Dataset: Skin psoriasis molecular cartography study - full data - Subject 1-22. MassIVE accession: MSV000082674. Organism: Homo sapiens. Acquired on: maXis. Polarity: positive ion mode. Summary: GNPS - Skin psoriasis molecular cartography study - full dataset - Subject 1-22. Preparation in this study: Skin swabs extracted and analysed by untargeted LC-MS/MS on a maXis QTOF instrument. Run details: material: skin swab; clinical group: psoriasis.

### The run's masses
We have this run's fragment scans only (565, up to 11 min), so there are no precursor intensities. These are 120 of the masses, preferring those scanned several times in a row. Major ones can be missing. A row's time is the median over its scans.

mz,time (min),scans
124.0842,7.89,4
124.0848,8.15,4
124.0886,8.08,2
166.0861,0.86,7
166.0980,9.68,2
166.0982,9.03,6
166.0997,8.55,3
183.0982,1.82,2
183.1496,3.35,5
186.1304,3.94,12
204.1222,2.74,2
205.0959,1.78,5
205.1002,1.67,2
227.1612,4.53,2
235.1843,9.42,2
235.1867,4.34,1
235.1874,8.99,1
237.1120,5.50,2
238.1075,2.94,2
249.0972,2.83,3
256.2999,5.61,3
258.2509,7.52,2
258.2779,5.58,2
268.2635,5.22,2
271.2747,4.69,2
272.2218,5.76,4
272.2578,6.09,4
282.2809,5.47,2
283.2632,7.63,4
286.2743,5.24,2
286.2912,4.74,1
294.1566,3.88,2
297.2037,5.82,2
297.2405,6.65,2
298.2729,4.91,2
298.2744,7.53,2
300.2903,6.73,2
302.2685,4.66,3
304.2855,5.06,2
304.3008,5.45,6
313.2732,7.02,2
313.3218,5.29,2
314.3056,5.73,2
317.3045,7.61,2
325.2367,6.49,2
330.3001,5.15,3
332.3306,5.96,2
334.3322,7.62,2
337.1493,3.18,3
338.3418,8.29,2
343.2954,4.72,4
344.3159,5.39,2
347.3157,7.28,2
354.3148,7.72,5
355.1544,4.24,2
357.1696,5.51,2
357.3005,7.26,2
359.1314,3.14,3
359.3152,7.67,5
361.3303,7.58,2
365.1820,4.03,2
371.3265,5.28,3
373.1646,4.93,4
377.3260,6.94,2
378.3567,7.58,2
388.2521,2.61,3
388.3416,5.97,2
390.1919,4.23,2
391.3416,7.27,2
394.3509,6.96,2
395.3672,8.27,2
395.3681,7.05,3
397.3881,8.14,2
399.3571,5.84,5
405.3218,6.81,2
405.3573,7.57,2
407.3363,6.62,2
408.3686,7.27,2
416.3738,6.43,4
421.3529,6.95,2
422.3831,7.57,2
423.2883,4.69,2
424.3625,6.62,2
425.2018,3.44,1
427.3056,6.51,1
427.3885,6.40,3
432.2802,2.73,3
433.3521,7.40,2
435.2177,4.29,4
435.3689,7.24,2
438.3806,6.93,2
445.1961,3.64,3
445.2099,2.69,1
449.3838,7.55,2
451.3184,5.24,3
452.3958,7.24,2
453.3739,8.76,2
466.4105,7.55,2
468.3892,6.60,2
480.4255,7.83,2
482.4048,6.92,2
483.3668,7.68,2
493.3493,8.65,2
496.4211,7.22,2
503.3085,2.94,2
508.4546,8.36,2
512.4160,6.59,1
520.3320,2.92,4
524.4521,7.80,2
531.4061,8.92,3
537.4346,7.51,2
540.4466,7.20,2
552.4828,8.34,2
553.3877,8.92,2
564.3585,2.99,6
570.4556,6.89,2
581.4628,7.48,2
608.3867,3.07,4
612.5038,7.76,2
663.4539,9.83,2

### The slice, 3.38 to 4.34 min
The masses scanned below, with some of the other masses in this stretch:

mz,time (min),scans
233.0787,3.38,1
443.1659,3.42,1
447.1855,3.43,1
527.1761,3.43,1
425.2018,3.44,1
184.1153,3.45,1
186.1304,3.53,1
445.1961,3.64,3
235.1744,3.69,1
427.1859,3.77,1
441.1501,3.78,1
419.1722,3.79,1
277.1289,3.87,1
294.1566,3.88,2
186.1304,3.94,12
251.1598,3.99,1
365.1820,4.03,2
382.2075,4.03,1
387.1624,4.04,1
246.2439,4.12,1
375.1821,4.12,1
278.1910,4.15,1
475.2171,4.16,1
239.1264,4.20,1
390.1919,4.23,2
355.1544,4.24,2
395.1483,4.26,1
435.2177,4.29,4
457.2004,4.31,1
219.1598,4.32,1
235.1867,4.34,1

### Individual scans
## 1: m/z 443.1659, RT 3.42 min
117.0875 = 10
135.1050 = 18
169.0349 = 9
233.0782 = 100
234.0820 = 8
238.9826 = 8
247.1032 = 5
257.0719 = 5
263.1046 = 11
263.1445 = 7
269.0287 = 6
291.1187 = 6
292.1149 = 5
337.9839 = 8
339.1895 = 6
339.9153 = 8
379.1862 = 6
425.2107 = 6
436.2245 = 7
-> Ion formula probably C22H28NaO8+. This scan alone may not settle the call.
Peaks:
m/z 169.0349 C4H9O7+
m/z 233.0782 C11H14NaO4+
m/z 263.1046 C16H16NaO2+
m/z 263.1445 C19H19O+
m/z 269.0287 C11H9O8+
m/z 291.1187 C14H20NaO5+

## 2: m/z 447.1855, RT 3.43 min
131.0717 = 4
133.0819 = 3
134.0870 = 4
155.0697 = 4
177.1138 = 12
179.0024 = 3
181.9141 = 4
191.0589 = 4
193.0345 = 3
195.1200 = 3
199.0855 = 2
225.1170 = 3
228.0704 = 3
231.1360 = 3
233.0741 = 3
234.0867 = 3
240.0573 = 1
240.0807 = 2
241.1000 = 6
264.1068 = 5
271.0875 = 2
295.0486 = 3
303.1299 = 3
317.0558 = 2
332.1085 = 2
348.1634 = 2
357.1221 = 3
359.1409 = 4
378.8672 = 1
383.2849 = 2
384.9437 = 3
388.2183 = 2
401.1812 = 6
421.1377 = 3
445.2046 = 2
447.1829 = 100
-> Ion formula probably C20H31O11+. This scan alone may not settle the call.

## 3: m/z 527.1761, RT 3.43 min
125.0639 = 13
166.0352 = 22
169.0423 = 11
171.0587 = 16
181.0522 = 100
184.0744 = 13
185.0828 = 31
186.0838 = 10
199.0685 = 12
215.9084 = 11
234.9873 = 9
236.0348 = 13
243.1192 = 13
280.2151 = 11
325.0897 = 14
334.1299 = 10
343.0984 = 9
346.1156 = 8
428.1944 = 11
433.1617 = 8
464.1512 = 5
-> Ion formula probably C24H31O13+. This scan alone may not settle the call. Some main peaks are unassigned, so the spectrum may be mixed.

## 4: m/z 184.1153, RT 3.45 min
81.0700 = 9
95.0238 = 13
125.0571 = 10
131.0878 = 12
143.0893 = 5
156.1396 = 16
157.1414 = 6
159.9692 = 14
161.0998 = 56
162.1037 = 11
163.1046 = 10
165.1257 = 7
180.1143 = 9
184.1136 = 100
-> Fragments with one fitting formula: 81.0700 C6H9+.

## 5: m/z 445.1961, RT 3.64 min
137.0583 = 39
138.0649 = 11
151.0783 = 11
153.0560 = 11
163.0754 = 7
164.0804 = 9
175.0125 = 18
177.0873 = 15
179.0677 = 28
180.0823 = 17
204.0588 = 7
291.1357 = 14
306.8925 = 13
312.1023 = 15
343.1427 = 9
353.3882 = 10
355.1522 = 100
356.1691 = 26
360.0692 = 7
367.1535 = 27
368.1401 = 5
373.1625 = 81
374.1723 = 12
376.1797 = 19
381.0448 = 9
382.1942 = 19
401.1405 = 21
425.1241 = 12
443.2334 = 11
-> Ion formula probably C23H29N2O7+.
Peaks:
m/z 153.0560 C11H7N+•
m/z 163.0754 C10H11O2+
m/z 177.0873 C6H13N2O4+
m/z 312.1023 C21H14NO2+
m/z 343.1427 C22H19N2O2+
m/z 356.1691 C17H26NO7+ (loss of C6H3N)
m/z 367.1535 C22H23O5+ (loss of CH6N2O2)
m/z 373.1625 C21H25O6+ (loss of C2H4N2O)
m/z 374.1723 C21H26O6+•

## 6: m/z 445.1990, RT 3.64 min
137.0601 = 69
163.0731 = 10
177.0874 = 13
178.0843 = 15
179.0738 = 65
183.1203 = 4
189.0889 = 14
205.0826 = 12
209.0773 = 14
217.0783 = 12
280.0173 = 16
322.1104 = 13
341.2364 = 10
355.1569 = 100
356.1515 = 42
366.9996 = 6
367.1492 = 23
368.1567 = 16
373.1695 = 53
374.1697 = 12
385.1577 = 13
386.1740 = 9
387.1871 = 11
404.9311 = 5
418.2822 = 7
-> Ion formula probably C23H29N2O7+. This scan alone may not settle the call.
Peaks:
m/z 137.0601 C8H9O2+
m/z 177.0874 C6H13N2O4+
m/z 179.0738 C13H9N+•
m/z 205.0826 C7H13N2O5+
m/z 209.0773 C6H13N2O6+
m/z 367.1492 C17H23N2O7+ (loss of C6H6)
m/z 368.1567 C17H24N2O7+•
m/z 374.1697 C21H26O6+•

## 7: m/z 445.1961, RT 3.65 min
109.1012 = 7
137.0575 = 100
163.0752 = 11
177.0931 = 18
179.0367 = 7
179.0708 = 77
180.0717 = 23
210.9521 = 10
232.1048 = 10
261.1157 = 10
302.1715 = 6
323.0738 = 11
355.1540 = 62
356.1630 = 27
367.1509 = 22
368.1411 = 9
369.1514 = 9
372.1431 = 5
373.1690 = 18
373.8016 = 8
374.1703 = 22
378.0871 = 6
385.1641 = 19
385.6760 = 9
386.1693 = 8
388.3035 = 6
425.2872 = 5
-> Ion formula probably C23H29N2O7+. This scan alone may not settle the call.
Peaks:
m/z 109.1012 C8H13+
m/z 163.0752 C10H11O2+
m/z 179.0708 C10H11O3+
m/z 261.1157 C18H15NO+•
m/z 355.1540 C21H23O5+ (loss of C2H6N2O2)
m/z 356.1630 C21H24O5+•
m/z 367.1509 C17H23N2O7+ (loss of C6H6)
m/z 372.1431 C20H22NO6+ (loss of C3H7NO)
m/z 374.1703 C21H26O6+•
m/z 385.1641 C22H25O6+ (loss of CH4N2O)

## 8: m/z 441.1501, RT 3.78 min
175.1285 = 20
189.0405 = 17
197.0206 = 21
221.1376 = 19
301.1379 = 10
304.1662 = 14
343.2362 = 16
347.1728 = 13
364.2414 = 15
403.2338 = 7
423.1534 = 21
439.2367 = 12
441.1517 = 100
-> Ion formula probably C22H26NaO8+. This scan alone may not settle the call.

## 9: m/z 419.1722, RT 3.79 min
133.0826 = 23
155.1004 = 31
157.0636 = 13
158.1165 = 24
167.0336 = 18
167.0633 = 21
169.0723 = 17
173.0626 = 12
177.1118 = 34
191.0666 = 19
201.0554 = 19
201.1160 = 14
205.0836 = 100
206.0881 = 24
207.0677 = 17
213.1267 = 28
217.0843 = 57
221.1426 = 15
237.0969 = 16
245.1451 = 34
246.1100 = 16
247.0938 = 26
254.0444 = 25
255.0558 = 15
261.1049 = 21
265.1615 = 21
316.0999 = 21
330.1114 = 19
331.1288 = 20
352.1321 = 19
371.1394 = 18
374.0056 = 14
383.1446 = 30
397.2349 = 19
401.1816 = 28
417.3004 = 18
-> Composition C22H27O8+; not identified further. This scan alone may not settle the call. Some main peaks are unassigned, so the spectrum may be mixed.

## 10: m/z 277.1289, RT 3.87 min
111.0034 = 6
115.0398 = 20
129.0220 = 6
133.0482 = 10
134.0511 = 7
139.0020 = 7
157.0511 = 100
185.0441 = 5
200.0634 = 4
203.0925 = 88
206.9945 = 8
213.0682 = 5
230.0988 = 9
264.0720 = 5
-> Composition C12H21O7+; not identified further. Class: Carboxylic acids and derivatives. This scan alone may not settle the call.
Peaks:
m/z 115.0398 C5H7O3+
m/z 133.0482 C5H9O4+
m/z 203.0925 C9H15O5+ (loss of C3H6O2)

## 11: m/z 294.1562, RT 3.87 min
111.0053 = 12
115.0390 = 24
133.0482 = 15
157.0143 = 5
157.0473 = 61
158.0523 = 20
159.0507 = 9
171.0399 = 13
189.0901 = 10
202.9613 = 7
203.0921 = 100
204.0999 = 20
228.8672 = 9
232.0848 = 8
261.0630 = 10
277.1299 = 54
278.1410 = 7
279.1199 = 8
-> Losses from the precursor: NH3 to 277.1299, C3H9NO2 to 203.0921. Fragments with one fitting formula: 115.0390 C5H7O3+.

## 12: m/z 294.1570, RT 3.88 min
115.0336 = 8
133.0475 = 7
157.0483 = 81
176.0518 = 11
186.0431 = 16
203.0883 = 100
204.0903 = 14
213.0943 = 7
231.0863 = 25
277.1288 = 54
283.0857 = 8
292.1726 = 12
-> Ion formula probably C12H24NO7+.
Peaks:
m/z 157.0483 C7H9O4+
m/z 231.0863 C10H15O6+
m/z 277.1288 C12H21O7+ (loss of NH3)

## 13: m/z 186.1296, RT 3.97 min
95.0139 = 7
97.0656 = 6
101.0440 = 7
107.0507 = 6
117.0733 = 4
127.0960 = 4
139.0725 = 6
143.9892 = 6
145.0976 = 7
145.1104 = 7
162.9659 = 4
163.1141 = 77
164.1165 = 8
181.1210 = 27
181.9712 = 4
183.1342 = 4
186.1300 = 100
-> Not annotated.

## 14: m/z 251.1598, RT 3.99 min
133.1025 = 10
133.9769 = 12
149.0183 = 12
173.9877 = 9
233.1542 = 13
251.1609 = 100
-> Ion formula probably C13H24NaO3+. This scan alone may not settle the call.

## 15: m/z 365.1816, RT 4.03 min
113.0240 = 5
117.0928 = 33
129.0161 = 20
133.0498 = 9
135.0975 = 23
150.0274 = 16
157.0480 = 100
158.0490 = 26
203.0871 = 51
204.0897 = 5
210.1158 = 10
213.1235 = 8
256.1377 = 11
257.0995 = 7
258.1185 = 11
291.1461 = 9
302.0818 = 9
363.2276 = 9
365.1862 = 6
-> Ion formula probably C16H29O9+. This ion alone may not settle the call. Some main peaks are unassigned, so the spectrum may be mixed.

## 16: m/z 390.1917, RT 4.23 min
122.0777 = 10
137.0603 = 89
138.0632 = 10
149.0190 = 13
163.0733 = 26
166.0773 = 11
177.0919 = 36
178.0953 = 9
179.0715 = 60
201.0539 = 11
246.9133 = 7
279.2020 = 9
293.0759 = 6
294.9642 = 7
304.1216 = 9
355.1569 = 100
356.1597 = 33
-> Composition C21H28NO6+; not identified further. This scan alone may not settle the call.
Peaks:
m/z 137.0603 C8H9O2+
m/z 166.0773 C13H10+•
m/z 177.0919 C11H13O2+
m/z 179.0715 C13H9N+•
m/z 201.0539 C12H9O3+

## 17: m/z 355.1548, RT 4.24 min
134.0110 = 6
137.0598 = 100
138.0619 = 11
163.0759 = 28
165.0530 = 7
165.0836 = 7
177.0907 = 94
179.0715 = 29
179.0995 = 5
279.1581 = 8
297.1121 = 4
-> Tentatively Tetrahydrocurcumin, COc1cc(CCC(=O)CC(=O)CCc2ccc(O)c(OC)c2)ccc1O (C21H24O6, [M+H-H2O]+).
Structure candidates for C21H24O6 [M+H-H2O]+, most likely first:
Tetrahydrocurcumin, COc1cc(CCC(=O)CC(=O)CCc2ccc(O)c(OC)c2)ccc1O: 0.63
1,7-bis(3-hydroxy-4-methoxyphenyl)heptane-3,5-dione, COc1ccc(CCC(=O)CC(=O)CCc2ccc(OC)c(O)c2)cc1O: 0.11
COc1ccc(CCC(=O)CC(=O)CCc2ccc(O)c(OC)c2)cc1O: 0.11
COc1cc(CCC(=O)CC(=O)CCc2ccc(O)c(CO)c2)ccc1O: 0.04
none of these: 0.11
Peaks:
m/z 137.0598 C8H9O2+
m/z 163.0759 C10H11O2+
m/z 177.0907 C11H13O2+
m/z 179.0715 C10H11O3+
m/z 297.1121 C18H17O4+ (loss of C3H6O)

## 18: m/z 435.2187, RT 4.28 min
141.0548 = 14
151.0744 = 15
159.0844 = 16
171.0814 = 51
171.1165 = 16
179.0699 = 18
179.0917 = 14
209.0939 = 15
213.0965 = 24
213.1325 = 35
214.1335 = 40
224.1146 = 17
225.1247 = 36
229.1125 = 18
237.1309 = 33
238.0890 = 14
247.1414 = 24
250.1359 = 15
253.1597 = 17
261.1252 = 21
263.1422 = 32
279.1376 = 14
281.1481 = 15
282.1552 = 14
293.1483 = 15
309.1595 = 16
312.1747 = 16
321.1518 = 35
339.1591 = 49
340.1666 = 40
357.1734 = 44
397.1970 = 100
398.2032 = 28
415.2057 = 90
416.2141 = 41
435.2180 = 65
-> Composition C24H32FO6+; not identified further. This scan alone may not settle the call.

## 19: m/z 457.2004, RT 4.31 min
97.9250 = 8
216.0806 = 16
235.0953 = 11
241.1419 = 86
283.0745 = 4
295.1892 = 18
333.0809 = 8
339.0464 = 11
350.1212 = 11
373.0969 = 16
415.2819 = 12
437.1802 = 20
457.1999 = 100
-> [M+Na]+ of C24H31FO6; probably Triamcinolone acetonide, CC1(C)OC2CC3C4CC=C5CC(=O)C=CC5(C)C4(F)C(O)CC3(C)C2(C(=O)CO)O1 or a near isomer. Class: Steroids and steroid derivatives. This ion alone may not settle the call.
Peaks:
m/z 216.0806 C10H13FO4+•
m/z 283.0745 C15H13FNaO3+
m/z 457.1999 C24H31FNaO6+ (precursor)

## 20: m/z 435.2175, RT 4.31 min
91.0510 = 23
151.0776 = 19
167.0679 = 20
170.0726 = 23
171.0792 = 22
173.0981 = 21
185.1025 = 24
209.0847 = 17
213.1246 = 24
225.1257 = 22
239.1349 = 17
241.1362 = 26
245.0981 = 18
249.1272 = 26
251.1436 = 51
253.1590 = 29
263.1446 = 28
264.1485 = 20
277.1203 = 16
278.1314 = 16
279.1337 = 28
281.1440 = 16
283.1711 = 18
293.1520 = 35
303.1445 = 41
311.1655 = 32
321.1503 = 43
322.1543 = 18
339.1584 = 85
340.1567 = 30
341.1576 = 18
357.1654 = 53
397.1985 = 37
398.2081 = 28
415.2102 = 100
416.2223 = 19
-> Appears at about the same time as scan 19, and the two masses fit one molecule, C24H31FO6, as [M+Na]+ there and [M+H]+ here. Tentatively Triamcinolone acetonide, CC1(C)OC2CC3C4CCC5=CC(=O)C=CC5(C)C4(F)C(O)CC3(C)C2(C(=O)CO)O1 (C24H31FO6, [M+H]+). Class: Steroids and steroid derivatives.
Structure candidates for C24H31FO6 [M+H]+, most likely first:
Triamcinolone acetonide, CC1(C)OC2CC3C4CCC5=CC(=O)C=CC5(C)C4(F)C(O)CC3(C)C2(C(=O)CO)O1: 0.66
none of these: 0.34
Peaks:
m/z 171.0792 C12H11O+
m/z 173.0981 C9H14FO2+
m/z 225.1257 C16H17O+
m/z 245.0981 C15H14FO2+
m/z 249.1272 C15H18FO2+
m/z 263.1446 C16H20FO2+
m/z 278.1314 C16H19FO3+•
m/z 397.1985 C24H29O5+
m/z 415.2102 C24H31O6+ (loss of HF)

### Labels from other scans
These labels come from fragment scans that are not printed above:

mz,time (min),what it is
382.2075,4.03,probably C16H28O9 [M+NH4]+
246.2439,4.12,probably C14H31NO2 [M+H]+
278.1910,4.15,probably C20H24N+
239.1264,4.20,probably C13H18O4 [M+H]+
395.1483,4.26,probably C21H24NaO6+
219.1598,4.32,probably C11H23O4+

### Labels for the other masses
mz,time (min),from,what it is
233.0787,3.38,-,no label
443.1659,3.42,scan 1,tentatively C22H28NaO8+
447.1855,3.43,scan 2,tentatively C20H31O11+
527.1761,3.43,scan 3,tentatively C24H31O13+ (the spectrum may be mixed)
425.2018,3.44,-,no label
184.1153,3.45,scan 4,no label
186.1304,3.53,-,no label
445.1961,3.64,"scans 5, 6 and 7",tentatively C23H29N2O7+
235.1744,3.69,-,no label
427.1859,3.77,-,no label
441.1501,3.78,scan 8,tentatively C22H26NaO8+
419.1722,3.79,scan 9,probably C22H27O8+ (the spectrum may be mixed)
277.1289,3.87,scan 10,probably C12H21O7+
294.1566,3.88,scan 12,tentatively C12H24NO7+
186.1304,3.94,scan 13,no label
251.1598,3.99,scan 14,tentatively C13H24NaO3+
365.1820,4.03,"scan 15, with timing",probably [M+H]+ of the molecule that gives 382.2075 (C16H28O9)
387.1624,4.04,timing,probably [M+Na]+ of the molecule that gives 382.2075 (C16H28O9)
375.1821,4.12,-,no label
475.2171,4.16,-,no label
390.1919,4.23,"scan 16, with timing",probably [M+NH4]+ of the molecule that gives 355.1544 (tentatively Tetrahydrocurcumin)
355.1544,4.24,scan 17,"tentatively Tetrahydrocurcumin, C21H24O6 [M+H-H2O]+"
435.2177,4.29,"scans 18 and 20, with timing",probably [M+H]+ of the molecule that gives 457.2004 (likely Triamcinolone acetonide or an isomer)
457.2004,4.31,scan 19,"likely Triamcinolone acetonide or an isomer, C24H31FO6 [M+Na]+"
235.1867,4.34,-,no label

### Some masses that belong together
- At 4.03 min, 3 masses probably come from one molecule, C16H28O9: 382.2075 [M+NH4]+, 365.1820 [M+H]+ and 387.1624 [M+Na]+.
- At 4.24 min, 2 masses probably come from one molecule, tentatively Tetrahydrocurcumin (C21H24O6): 355.1544 [M+H-H2O]+ and 390.1919 [M+NH4]+.
- At 4.31 min, 2 masses probably come from one molecule, likely Triamcinolone acetonide or an isomer (C24H31FO6): 457.2004 [M+Na]+ and 435.2177 [M+H]+.